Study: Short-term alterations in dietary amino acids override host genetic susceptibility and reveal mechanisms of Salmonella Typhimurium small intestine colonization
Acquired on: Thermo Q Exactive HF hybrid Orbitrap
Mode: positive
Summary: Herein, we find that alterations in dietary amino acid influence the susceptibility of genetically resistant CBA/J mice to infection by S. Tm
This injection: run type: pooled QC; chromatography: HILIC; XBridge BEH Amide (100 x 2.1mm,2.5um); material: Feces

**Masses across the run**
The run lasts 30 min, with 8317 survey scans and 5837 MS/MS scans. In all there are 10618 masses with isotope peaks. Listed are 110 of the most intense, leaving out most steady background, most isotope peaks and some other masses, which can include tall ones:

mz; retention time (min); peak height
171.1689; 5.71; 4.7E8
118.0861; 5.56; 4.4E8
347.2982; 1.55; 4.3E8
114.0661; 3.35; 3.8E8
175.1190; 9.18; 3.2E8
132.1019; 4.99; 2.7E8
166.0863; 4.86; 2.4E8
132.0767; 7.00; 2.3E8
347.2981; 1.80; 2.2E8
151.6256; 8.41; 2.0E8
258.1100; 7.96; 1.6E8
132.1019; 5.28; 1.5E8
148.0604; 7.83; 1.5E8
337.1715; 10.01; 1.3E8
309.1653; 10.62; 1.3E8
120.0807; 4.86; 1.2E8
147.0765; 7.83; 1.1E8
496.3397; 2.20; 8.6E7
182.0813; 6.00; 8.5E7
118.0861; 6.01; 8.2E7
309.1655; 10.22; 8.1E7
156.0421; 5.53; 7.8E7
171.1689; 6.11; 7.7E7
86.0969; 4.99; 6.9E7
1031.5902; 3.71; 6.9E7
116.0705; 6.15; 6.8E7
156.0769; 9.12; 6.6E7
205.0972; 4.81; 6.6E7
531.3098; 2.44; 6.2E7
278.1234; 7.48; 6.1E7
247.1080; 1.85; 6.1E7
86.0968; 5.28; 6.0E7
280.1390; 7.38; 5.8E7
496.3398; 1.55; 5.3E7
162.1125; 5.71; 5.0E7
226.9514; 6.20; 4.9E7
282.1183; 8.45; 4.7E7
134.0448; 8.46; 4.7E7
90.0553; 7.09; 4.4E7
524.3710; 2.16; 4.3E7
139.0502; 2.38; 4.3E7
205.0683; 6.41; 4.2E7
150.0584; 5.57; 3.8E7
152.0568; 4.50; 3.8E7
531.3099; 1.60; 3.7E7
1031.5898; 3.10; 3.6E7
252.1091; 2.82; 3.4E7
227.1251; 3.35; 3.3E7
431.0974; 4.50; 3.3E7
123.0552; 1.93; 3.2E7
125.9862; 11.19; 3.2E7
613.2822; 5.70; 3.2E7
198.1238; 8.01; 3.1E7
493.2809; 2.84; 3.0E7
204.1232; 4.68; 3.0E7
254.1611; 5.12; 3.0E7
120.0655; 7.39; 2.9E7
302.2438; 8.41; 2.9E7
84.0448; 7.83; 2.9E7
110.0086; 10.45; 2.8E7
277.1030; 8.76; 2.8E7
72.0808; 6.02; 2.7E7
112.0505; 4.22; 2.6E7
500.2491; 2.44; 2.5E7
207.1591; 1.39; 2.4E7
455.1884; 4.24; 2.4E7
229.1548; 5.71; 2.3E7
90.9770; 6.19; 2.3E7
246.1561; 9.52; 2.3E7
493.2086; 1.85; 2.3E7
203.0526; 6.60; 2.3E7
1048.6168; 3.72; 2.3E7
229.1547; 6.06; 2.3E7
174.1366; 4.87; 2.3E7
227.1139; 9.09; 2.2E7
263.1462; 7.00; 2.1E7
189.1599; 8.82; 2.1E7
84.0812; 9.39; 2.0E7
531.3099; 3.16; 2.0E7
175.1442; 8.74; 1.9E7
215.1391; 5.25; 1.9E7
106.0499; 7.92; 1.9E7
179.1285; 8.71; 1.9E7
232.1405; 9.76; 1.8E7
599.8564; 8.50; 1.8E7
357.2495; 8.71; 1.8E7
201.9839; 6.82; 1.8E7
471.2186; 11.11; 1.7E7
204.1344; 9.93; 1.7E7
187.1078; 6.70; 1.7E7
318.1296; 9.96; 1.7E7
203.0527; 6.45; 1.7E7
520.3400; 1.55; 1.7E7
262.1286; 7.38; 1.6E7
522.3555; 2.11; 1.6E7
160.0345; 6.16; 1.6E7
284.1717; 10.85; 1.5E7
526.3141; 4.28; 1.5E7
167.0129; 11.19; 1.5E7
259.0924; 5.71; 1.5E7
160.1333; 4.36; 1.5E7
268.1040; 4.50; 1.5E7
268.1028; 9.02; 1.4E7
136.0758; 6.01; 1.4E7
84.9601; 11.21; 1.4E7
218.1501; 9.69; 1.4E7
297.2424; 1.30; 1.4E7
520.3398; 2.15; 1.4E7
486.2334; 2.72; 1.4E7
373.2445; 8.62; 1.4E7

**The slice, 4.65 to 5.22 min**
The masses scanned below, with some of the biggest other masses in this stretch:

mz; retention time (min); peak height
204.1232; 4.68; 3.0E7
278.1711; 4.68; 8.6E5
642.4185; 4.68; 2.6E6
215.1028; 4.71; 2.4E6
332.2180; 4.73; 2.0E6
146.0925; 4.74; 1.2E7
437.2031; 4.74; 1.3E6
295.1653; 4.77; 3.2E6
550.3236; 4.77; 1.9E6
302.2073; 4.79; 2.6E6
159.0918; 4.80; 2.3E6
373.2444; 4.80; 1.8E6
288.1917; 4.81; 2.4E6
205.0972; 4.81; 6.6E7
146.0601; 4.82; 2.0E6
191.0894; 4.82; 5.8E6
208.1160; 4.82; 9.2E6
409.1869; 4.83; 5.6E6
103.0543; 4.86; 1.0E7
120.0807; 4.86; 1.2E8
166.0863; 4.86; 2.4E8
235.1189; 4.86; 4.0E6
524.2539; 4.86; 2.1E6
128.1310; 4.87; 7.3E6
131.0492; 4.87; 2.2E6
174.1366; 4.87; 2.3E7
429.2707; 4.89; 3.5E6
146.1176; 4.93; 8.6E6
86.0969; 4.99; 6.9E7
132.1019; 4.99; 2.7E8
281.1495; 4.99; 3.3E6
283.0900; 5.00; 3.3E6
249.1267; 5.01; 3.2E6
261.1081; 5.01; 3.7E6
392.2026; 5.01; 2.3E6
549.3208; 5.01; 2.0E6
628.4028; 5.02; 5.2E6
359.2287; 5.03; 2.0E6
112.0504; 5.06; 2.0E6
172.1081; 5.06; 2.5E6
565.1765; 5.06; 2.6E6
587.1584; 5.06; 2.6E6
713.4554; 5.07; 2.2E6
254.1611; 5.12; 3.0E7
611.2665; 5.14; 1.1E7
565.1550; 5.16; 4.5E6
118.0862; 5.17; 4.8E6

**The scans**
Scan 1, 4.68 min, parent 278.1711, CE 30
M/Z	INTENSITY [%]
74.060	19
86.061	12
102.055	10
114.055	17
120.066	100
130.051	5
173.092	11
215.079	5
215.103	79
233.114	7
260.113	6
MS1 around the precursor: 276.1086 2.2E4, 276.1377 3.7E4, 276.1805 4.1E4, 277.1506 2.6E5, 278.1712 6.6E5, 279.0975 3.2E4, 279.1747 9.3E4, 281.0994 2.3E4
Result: Ion C11H24N3O5+, likely [M+NH4]+ of C11H20N2O5; structure open. Estimated probability 0.87. Class: Carboxylic acids and derivatives.
Fragment ions:
- 74.060 C3H8NO+
- 86.061 C4H8NO+ loss of C7H16N2O4
- 102.055 C4H8NO2+ loss of C7H16N2O3
- 114.055 C5H8NO2+ loss of C6H16N2O3
- 120.066 C4H10NO3+ loss of C7H14N2O2
- 130.051 C5H8NO3+ loss of C6H16N2O2
- 173.092 C7H13N2O3+ loss of C4H11NO2
- 215.103 C9H15N2O4+
- 233.114 C9H17N2O5+ loss of C2H7N

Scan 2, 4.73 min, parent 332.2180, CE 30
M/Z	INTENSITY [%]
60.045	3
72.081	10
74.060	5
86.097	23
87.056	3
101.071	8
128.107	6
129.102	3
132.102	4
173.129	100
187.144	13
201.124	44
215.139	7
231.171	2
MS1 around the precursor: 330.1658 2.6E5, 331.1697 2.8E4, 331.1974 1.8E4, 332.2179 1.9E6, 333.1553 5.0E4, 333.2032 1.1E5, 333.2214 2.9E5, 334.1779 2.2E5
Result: Ion C15H30N3O5+, likely [M+H]+ of C15H29N3O5; structure open. Estimated probability 0.98.
Fragment ions:
- 72.081 C4H10N+
- 74.060 C3H8NO+
- 86.097 C5H12N+
- 101.071 C4H9N2O+
- 128.107 C7H14NO+
- 173.129 C8H17N2O2+ loss of C7H13NO3
- 187.144 C9H19N2O2+ loss of C6H11NO3
- 201.124 C9H17N2O3+ loss of C6H13NO2
- 215.139 C10H19N2O3+ loss of C5H11NO2
Structure candidates for C15H29N3O5 [M+H]+, most likely first:
- Thr-Val-Leu, CC(C)CC(NC(=O)C(NC(=O)C(N)C(C)O)C(C)C)C(=O)O (0.20)
- Thr-Val-Ile, CCC(C)C(NC(=O)C(NC(=O)C(N)C(C)O)C(C)C)C(=O)O (0.14)
- other (0.66)

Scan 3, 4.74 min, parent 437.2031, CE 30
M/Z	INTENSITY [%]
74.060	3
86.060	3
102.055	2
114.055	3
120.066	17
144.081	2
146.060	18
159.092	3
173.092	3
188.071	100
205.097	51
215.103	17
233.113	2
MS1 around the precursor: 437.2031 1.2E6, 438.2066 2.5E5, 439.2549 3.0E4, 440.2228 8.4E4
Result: Ranked ion formulas (unconfirmed): C20H29N4O7+ 0.80. Top candidate: [M+H]+ of C20H28N4O7. If C20H29N4O7+: peaks explained: 215.103 C9H15N2O4+, 205.097 C11H13N2O2+, 188.071 C11H10NO2+, 146.060 C9H8NO+, 120.066 C4H10NO3+. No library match.

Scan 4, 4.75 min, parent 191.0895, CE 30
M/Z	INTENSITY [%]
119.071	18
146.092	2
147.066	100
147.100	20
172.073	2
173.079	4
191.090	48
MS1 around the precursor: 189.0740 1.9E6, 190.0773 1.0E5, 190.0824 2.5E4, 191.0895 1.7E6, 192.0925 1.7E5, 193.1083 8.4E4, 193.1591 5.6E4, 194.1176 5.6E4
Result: Likely siloxane background ion. Estimated probability 0.95.

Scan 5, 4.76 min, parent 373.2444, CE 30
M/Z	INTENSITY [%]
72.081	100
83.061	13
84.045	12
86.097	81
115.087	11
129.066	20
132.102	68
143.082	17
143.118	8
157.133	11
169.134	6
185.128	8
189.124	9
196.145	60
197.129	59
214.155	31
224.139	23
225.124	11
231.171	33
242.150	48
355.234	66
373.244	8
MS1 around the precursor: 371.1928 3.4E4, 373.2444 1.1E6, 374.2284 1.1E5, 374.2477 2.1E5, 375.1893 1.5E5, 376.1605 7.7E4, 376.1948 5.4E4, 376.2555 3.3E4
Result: Ion C17H33N4O5+, likely [M+H]+ of C17H32N4O5; structure open. Estimated probability 0.96.
Fragment ions:
- 72.081 C4H10N+
- 83.061 C4H7N2+
- 84.045 C4H6NO+
- 86.097 C5H12N+
- 115.087 C5H11N2O+
- 129.066 C5H9N2O2+
- 132.102 C6H14NO2+
- 143.082 C6H11N2O2+
- 143.118 C7H15N2O+
- 157.133 C8H17N2O+
- 169.134 C9H17N2O+
- 185.128 C9H17N2O2+ loss of C8H16N2O3
- 189.124 C8H17N2O3+ loss of C9H16N2O2
- 196.145 C10H18N3O+ loss of C7H15NO4
- 197.129 C10H17N2O2+ loss of C7H16N2O3
- 214.155 C10H20N3O2+ loss of C7H13NO3
- 224.139 C11H18N3O2+ loss of C6H15NO3
- 225.124 C11H17N2O3+ loss of C6H16N2O2
- 231.171 C11H23N2O3+ loss of C6H10N2O2
- 242.150 C11H20N3O3+ loss of C6H13NO2
- 355.234 C17H31N4O4+ loss of H2O
- 373.244 C17H33N4O5+ precursor
Structure candidates for C17H32N4O5 [M+H]+, most likely first:
- Gln-Ile-Leu, CCC(C)C(NC(=O)C(N)CCC(N)=O)C(=O)NC(CC(C)C)C(=O)O (0.08)
- Gln-Leu-Ile, CCC(C)C(NC(=O)C(CC(C)C)NC(=O)C(N)CCC(N)=O)C(=O)O (0.05)
- Gln-Leu-Leu, CC(C)CC(NC(=O)C(CC(C)C)NC(=O)C(N)CCC(N)=O)C(=O)O (0.05)
- other (0.82)

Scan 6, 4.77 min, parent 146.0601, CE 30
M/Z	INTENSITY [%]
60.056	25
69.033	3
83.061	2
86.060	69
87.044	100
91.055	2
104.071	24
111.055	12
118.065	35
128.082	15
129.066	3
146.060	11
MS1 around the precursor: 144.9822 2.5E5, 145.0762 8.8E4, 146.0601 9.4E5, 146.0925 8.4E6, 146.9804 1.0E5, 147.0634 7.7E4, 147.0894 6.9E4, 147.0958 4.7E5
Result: Ion formula C9H8NO+; adduct and structure open. A better scan would help confirm this. The spectrum may be mixed.

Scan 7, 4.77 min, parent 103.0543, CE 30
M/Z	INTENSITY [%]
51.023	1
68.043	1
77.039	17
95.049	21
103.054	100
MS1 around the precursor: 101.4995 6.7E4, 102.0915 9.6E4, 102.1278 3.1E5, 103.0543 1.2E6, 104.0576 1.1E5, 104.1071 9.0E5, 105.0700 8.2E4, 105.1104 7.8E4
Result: Ion formula C8H7+; adduct and structure open. Possibly formed in the source.

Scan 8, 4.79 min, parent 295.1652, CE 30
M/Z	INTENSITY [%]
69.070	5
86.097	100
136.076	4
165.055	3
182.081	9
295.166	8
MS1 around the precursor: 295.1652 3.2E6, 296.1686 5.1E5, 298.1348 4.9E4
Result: [M+H]+ of C15H22N2O4; a weak lead is H-Leu-Tyr-OH, CC(C)CC(N)C(=O)NC(Cc1ccc(O)cc1)C(=O)O or something close to it. Estimated probability 0.65. Class: Carboxylic acids and derivatives.
Fragment ions:
- 69.070 C5H9+
- 86.097 C5H12N+
- 182.081 C9H12NO3+ loss of C6H11NO
- 295.166 C15H23N2O4+ precursor

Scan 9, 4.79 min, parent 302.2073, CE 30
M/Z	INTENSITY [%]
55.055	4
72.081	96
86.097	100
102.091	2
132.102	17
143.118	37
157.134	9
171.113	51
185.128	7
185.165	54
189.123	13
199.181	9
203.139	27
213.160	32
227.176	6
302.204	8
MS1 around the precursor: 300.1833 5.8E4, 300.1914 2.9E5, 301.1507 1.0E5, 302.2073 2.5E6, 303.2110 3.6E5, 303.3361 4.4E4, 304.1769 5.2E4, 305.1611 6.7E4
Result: [M+H]+ of C14H27N3O4; a weak lead is Ile-Val-Ala, CCC(C)C(N)C(=O)NC(C(=O)NC(C)C(=O)O)C(C)C or something close to it. Estimated probability 0.50.
Fragment ions:
- 55.055 C4H7+
- 72.081 C4H10N+
- 86.097 C5H12N+
- 132.102 C6H14NO2+ loss of C8H14N2O2
- 143.118 C7H15N2O+ loss of C7H13NO3
- 157.134 C8H17N2O+ loss of C6H11NO3
- 171.113 C8H15N2O2+ loss of C6H13NO2
- 185.128 C9H17N2O2+ loss of C5H11NO2
- 185.165 C10H21N2O+ loss of C4H7NO3
- 189.123 C8H17N2O3+ loss of C6H11NO
- 199.181 C11H23N2O+ loss of C3H5NO3
- 203.139 C9H19N2O3+ loss of C5H9NO
- 213.160 C11H21N2O2+ loss of C3H7NO2
- 227.176 C12H23N2O2+ loss of C2H5NO2
Structure candidates for C14H27N3O4 [M+H]+, most likely first:
- Ile-Val-Ala, CCC(C)C(N)C(=O)NC(C(=O)NC(C)C(=O)O)C(C)C (0.24)
- Val-Ile-Ala, CCC(C)C(NC(=O)C(N)C(C)C)C(=O)NC(C)C(=O)O (0.04)
- Leu-Val-Ala, CC(C)CC(N)C(=O)NC(C(=O)NC(C)C(=O)O)C(C)C (0.03)
- other (0.69)

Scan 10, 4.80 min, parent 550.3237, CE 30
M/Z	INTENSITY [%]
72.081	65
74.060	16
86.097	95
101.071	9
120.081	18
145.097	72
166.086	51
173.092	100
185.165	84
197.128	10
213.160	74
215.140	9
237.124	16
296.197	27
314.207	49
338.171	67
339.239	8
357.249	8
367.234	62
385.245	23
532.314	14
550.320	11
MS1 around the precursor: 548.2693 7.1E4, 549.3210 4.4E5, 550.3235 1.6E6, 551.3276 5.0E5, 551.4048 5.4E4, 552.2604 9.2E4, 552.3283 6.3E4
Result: Ion C27H44N5O7+, likely [M+H]+ of C27H43N5O7; structure open. Estimated probability 0.72.
Fragment ions:
- 72.081 C4H10N+
- 74.060 C3H8NO+
- 86.097 C5H12N+
- 101.071 C4H9N2O+
- 120.081 C8H10N+
- 145.097 C6H13N2O2+
- 166.086 C9H12NO2+
- 173.092 C7H13N2O3+
- 185.165 C10H21N2O+
- 197.128 C10H17N2O2+
- 213.160 C11H21N2O2+
- 215.140 C10H19N2O3+
- 237.124 C12H17N2O3+
- 296.197 C15H26N3O3+
- 314.207 C15H28N3O4+
- 338.171 C16H24N3O5+
- 339.239 C17H31N4O3+
- 357.249 C17H33N4O4+ loss of C10H11NO3
- 367.234 C18H31N4O4+ loss of C9H13NO3
- 385.245 C18H33N4O5+ loss of C9H11NO2
- 532.314 C27H42N5O6+ loss of H2O
- 550.320 C27H44N5O7+ precursor

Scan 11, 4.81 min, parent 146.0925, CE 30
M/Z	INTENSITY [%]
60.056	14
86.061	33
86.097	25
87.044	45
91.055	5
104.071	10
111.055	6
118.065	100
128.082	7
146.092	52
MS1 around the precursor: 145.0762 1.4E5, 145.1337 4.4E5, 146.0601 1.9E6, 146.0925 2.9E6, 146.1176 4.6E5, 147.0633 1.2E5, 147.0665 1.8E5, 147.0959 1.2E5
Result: Ion formula C5H12N3O2+; adduct and structure open.

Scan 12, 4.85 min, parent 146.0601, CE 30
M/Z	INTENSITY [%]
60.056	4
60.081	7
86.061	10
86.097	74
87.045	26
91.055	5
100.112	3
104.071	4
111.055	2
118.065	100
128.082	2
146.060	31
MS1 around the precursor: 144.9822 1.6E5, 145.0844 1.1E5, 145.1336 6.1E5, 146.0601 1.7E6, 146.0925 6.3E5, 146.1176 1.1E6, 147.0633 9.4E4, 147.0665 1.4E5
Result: Ion formula C9H8NO+; adduct and structure open. A better scan would help confirm this. The spectrum may be mixed.

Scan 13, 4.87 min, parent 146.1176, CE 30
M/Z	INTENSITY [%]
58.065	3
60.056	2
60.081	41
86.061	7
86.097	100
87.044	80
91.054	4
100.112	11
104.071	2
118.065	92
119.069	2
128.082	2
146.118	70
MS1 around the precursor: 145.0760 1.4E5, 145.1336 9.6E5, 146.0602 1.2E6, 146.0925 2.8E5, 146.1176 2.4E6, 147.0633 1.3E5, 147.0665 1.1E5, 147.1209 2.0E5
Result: Ion formula C7H16NO2+; adduct and structure open. A better scan would help confirm this. Estimated probability 0.98.
Fragment ions:
- 60.081 C3H10N+ loss of C4H6O2
- 86.061 C4H8NO+ loss of C3H8O
- 86.097 C5H12N+ loss of C2H4O2
- 87.044 C4H7O2+ loss of C3H9N
- 100.112 C6H14N+ loss of CH2O2
- 146.118 C7H16NO2+ precursor

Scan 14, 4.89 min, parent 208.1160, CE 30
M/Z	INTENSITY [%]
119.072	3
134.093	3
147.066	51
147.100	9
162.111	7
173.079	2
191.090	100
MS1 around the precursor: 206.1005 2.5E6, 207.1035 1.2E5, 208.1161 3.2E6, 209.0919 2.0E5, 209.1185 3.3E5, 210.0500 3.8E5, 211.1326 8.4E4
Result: Neutral losses: NH3 to 191.090. No formula scored well. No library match.

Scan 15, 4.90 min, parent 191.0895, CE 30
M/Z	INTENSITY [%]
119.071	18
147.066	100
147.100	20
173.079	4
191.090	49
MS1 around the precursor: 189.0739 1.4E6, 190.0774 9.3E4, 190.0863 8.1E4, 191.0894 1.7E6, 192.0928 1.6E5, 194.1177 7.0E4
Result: Likely siloxane background ion. Estimated probability 0.95.

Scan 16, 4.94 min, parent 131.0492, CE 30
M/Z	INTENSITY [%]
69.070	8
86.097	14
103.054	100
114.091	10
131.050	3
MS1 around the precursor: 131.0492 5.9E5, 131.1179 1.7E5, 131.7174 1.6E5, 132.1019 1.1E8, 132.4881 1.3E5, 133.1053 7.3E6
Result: Neutral losses: CO to 103.054. Small ions: 103.054 C8H7+, 69.070 C5H9+. No formula scored well. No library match.

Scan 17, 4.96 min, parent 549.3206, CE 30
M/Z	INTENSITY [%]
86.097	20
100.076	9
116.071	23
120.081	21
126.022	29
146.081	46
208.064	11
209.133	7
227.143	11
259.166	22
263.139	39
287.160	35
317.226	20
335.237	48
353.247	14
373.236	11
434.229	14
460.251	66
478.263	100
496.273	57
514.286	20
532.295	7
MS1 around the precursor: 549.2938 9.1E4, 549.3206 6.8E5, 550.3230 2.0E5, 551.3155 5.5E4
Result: [M+NH4]+ of C26H45NO8S; a weak lead is CC(CCC(=O)NCCS(=O)(=O)O)C1CCC2C3C(O)CC4C(O)C(O)CCC4(C)C3CC(O)C12C or something close to it. Estimated probability 0.50. Class: Steroids and steroid derivatives.
Fragment ions:
- 86.097 C5H12N+
- 100.076 C5H10NO+
- 116.071 C5H10NO2+
- 120.081 C8H10N+
- 126.022 C2H8NO3S+
- 146.081 C6H12NO3+
- 208.064 C7H14NO4S+
- 209.133 C16H17+
- 227.143 C16H19O+
- 259.166 C12H23N2O4+
- 263.139 C14H19N2O3+
- 287.160 C13H23N2O5+
- 317.226 C16H33N2O2S+
- 460.251 C26H38NO4S+
- 478.263 C26H40NO5S+
- 496.273 C26H42NO6S+ loss of 2 H2O + NH3
- 532.295 C26H46NO8S+ loss of NH3
Structure candidates for C26H45NO8S [M+NH4]+, most likely first:
- CC(CCC(=O)NCCS(=O)(=O)O)C1CCC2C3C(O)CC4C(O)C(O)CCC4(C)C3CC(O)C12C (0.10)
- CC(CCC(=O)NCCS(=O)(=O)O)C1CCC2(O)C3C(O)CC4CC(O)CC(O)C4(C)C3CCC12C (0.05)
- CC(CCC(=O)NCCS(=O)(=O)O)C1CCC2C3C(O)C(O)C4CC(O)CCC4(C)C3CC(O)C12C (in silico) (0.03)
- other (0.82)

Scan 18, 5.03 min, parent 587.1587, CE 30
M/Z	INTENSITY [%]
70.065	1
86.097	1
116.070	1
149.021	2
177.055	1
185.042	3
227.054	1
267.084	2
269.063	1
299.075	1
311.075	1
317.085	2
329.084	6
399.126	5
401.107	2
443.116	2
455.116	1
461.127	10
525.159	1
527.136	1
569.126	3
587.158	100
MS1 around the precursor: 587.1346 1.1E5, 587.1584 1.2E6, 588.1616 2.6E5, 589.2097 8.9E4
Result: Neutral losses: C5H8O4 to 455.116. Small ions: 116.070 C5H10NO2+, 86.097 C5H12N+, 70.065 C4H8N+. No formula scored well. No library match.

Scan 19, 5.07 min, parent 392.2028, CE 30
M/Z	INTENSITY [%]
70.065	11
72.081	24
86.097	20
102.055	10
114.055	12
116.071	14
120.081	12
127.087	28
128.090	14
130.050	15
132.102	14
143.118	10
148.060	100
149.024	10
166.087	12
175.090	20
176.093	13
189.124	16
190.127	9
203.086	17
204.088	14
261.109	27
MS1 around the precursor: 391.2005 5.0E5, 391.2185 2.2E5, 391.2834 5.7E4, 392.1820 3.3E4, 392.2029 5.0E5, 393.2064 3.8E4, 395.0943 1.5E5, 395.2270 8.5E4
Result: Best ion formula, uncertain: C16H31N4O5S+. What was isolated is the M+1 isotope of that ion. Estimated probability 0.64.

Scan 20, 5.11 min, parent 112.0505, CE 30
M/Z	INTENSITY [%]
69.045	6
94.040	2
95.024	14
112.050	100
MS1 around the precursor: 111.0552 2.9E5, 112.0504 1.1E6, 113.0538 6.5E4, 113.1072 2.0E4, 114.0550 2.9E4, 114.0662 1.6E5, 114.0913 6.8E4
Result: [M+H]+ of C4H5N3O; probably Cytosine, N=c1ccnc(O)[nH]1 or a near isomer. Estimated probability 0.74. Class: Diazines.
Fragment ions:
- 69.045 C3H5N2+ loss of HNCO
- 94.040 C4H4N3+ loss of H2O
- 95.024 C4H3N2O+ loss of NH3
- 112.050 C4H6N3O+ precursor
Structure candidates for C4H5N3O [M+H]+, most likely first:
- Cytosine, N=c1ccnc(O)[nH]1 (0.45)
- other (0.55)

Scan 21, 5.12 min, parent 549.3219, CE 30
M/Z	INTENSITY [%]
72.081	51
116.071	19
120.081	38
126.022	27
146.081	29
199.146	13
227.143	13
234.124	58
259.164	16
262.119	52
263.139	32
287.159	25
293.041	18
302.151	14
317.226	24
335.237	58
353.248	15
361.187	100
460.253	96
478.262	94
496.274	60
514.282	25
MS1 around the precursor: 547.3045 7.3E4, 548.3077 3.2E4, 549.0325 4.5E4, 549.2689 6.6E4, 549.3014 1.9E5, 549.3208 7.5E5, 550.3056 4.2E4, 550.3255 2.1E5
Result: Ion C26H49N2O8S+, likely [M+NH4]+ of C26H45NO8S; structure open. Estimated probability 0.76. Class: Steroids and steroid derivatives.
Fragment ions:
- 72.081 C4H10N+
- 116.071 C5H10NO2+
- 120.081 C8H10N+
- 126.022 C2H8NO3S+
- 146.081 C6H12NO3+
- 227.143 C16H19O+
- 259.164 C12H23N2O4+
- 263.139 C14H19N2O3+
- 317.226 C16H33N2O2S+
- 353.248 C24H33O2+
- 361.187 C17H29O8+ loss of C9H20N2S
- 460.253 C26H38NO4S+
- 478.262 C26H40NO5S+
- 496.274 C26H42NO6S+ loss of 2 H2O + NH3
- 514.282 C26H44NO7S+ loss of H2O + NH3
Structure candidates for C26H45NO8S [M+NH4]+, most likely first:
- CC(CCC(=O)NCCS(=O)(=O)O)C1CCC2C3C(O)CC4C(O)C(O)CCC4(C)C3CC(O)C12C (0.10)
- CC(CCC(=O)NCCS(=O)(=O)O)C1CCC2(O)C3C(O)CC4CC(O)CC(O)C4(C)C3CCC12C (0.05)
- CC(CCC(=O)NCCS(=O)(=O)O)C1CCC2C3C(O)C(O)C4CC(O)CCC4(C)C3CC(O)C12C (in silico) (0.03)
- other (0.82)

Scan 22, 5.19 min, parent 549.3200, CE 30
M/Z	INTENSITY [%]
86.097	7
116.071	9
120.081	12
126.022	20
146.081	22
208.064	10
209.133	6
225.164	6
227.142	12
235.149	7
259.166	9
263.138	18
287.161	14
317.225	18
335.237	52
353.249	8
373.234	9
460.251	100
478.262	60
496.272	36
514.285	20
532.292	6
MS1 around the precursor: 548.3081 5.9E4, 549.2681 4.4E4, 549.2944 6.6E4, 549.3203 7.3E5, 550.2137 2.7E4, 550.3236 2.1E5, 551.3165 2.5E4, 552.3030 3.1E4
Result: [M+NH4]+ of C26H45NO8S; a weak lead is CC(CCC(=O)NCCS(=O)(=O)O)C1CCC2C3C(O)CC4C(O)C(O)CCC4(C)C3CC(O)C12C or something close to it. Estimated probability 0.50. Class: Steroids and steroid derivatives.
Fragment ions:
- 86.097 C5H12N+
- 116.071 C5H10NO2+
- 120.081 C8H10N+
- 126.022 C2H8NO3S+
- 146.081 C6H12NO3+
- 208.064 C7H14NO4S+
- 225.164 C17H21+
- 227.142 C16H19O+
- 235.149 C18H19+
- 259.166 C12H23N2O4+
- 263.138 C14H19N2O3+
- 317.225 C16H33N2O2S+
- 373.234 C18H33N2O6+ loss of C8H16O2S
- 460.251 C26H38NO4S+
- 478.262 C26H40NO5S+
- 496.272 C26H42NO6S+ loss of 2 H2O + NH3
- 514.285 C26H44NO7S+ loss of H2O + NH3
Structure candidates for C26H45NO8S [M+NH4]+, most likely first:
- CC(CCC(=O)NCCS(=O)(=O)O)C1CCC2C3C(O)CC4C(O)C(O)CCC4(C)C3CC(O)C12C (0.10)
- CC(CCC(=O)NCCS(=O)(=O)O)C1CCC2(O)C3C(O)CC4CC(O)CC(O)C4(C)C3CCC12C (0.05)
- CC(CCC(=O)NCCS(=O)(=O)O)C1CCC2C3C(O)C(O)C4CC(O)CCC4(C)C3CC(O)C12C (in silico) (0.03)
- other (0.82)

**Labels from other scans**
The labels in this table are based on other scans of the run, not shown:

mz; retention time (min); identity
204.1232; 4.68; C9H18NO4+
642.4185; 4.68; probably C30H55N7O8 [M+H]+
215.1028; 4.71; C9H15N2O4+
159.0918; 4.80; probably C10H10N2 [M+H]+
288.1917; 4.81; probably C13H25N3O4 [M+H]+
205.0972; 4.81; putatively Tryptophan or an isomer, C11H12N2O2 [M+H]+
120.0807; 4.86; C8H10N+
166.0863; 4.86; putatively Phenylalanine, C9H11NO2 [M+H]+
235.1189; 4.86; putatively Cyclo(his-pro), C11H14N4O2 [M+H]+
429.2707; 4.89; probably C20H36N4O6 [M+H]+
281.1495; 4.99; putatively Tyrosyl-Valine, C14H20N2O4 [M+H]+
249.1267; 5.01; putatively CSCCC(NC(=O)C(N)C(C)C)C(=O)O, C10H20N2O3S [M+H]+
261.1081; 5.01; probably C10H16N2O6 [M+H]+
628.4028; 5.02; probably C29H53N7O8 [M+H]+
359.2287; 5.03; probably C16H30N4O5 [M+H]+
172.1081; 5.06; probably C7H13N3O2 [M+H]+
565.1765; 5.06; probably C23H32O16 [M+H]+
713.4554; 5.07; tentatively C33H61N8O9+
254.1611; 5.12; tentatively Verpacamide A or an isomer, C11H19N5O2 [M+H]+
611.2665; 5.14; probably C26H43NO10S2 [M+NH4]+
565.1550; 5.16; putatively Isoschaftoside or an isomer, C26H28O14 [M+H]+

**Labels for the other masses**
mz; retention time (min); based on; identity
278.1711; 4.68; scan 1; probably C11H20N2O5 [M+NH4]+
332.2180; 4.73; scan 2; probably C15H29N3O5 [M+H]+
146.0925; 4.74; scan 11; probably C5H12N3O2+
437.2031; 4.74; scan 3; unlabelled
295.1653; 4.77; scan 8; tentatively H-Leu-Tyr-OH or an isomer, C15H22N2O4 [M+H]+
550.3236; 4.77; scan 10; probably C27H43N5O7 [M+H]+
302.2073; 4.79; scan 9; tentatively Ile-Val-Ala or an isomer, C14H27N3O4 [M+H]+
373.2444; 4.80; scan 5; probably C17H32N4O5 [M+H]+
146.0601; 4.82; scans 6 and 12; probably C9H8NO+ (the spectrum may be mixed)
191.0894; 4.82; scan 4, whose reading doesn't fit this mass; unlabelled
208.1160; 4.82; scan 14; unlabelled
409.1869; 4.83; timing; probably [2M+H]+ of the molecule that gives 205.0972 (putatively Tryptophan or an isomer)
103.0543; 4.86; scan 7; probably C8H7+
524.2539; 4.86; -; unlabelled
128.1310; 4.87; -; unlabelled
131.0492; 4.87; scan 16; unlabelled
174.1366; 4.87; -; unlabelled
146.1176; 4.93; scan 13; probably C7H16NO2+
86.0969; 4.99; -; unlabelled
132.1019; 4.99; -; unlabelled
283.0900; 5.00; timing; probably [M+Na]+ of the molecule that gives 261.1081 (C10H16N2O6)
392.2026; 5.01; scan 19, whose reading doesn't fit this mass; unlabelled
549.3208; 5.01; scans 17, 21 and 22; tentatively CC(CCC(=O)NCCS(=O)(=O)O)C1CCC2C3C(O)CC4C(O)C(O)CCC4(C)C3CC(O)C12C or an isomer, C26H45NO8S [M+NH4]+
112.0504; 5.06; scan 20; likely Cytosine or an isomer, C4H5N3O [M+H]+
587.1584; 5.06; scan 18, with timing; probably [M+Na]+ of the molecule that gives 565.1765 (C23H32O16)
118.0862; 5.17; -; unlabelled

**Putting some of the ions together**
- At 4.81 min, 2 masses probably come from one molecule, putatively Tryptophan or an isomer (C11H12N2O2): 205.0972 [M+H]+ and 409.1869 [2M+H]+.
- At 5.01 min, 2 masses probably come from one molecule, C10H16N2O6: 261.1081 [M+H]+ and 283.0900 [M+Na]+.
- At 5.06 min, 2 masses probably come from one molecule, C23H32O16: 565.1765 [M+H]+ and 587.1584 [M+Na]+.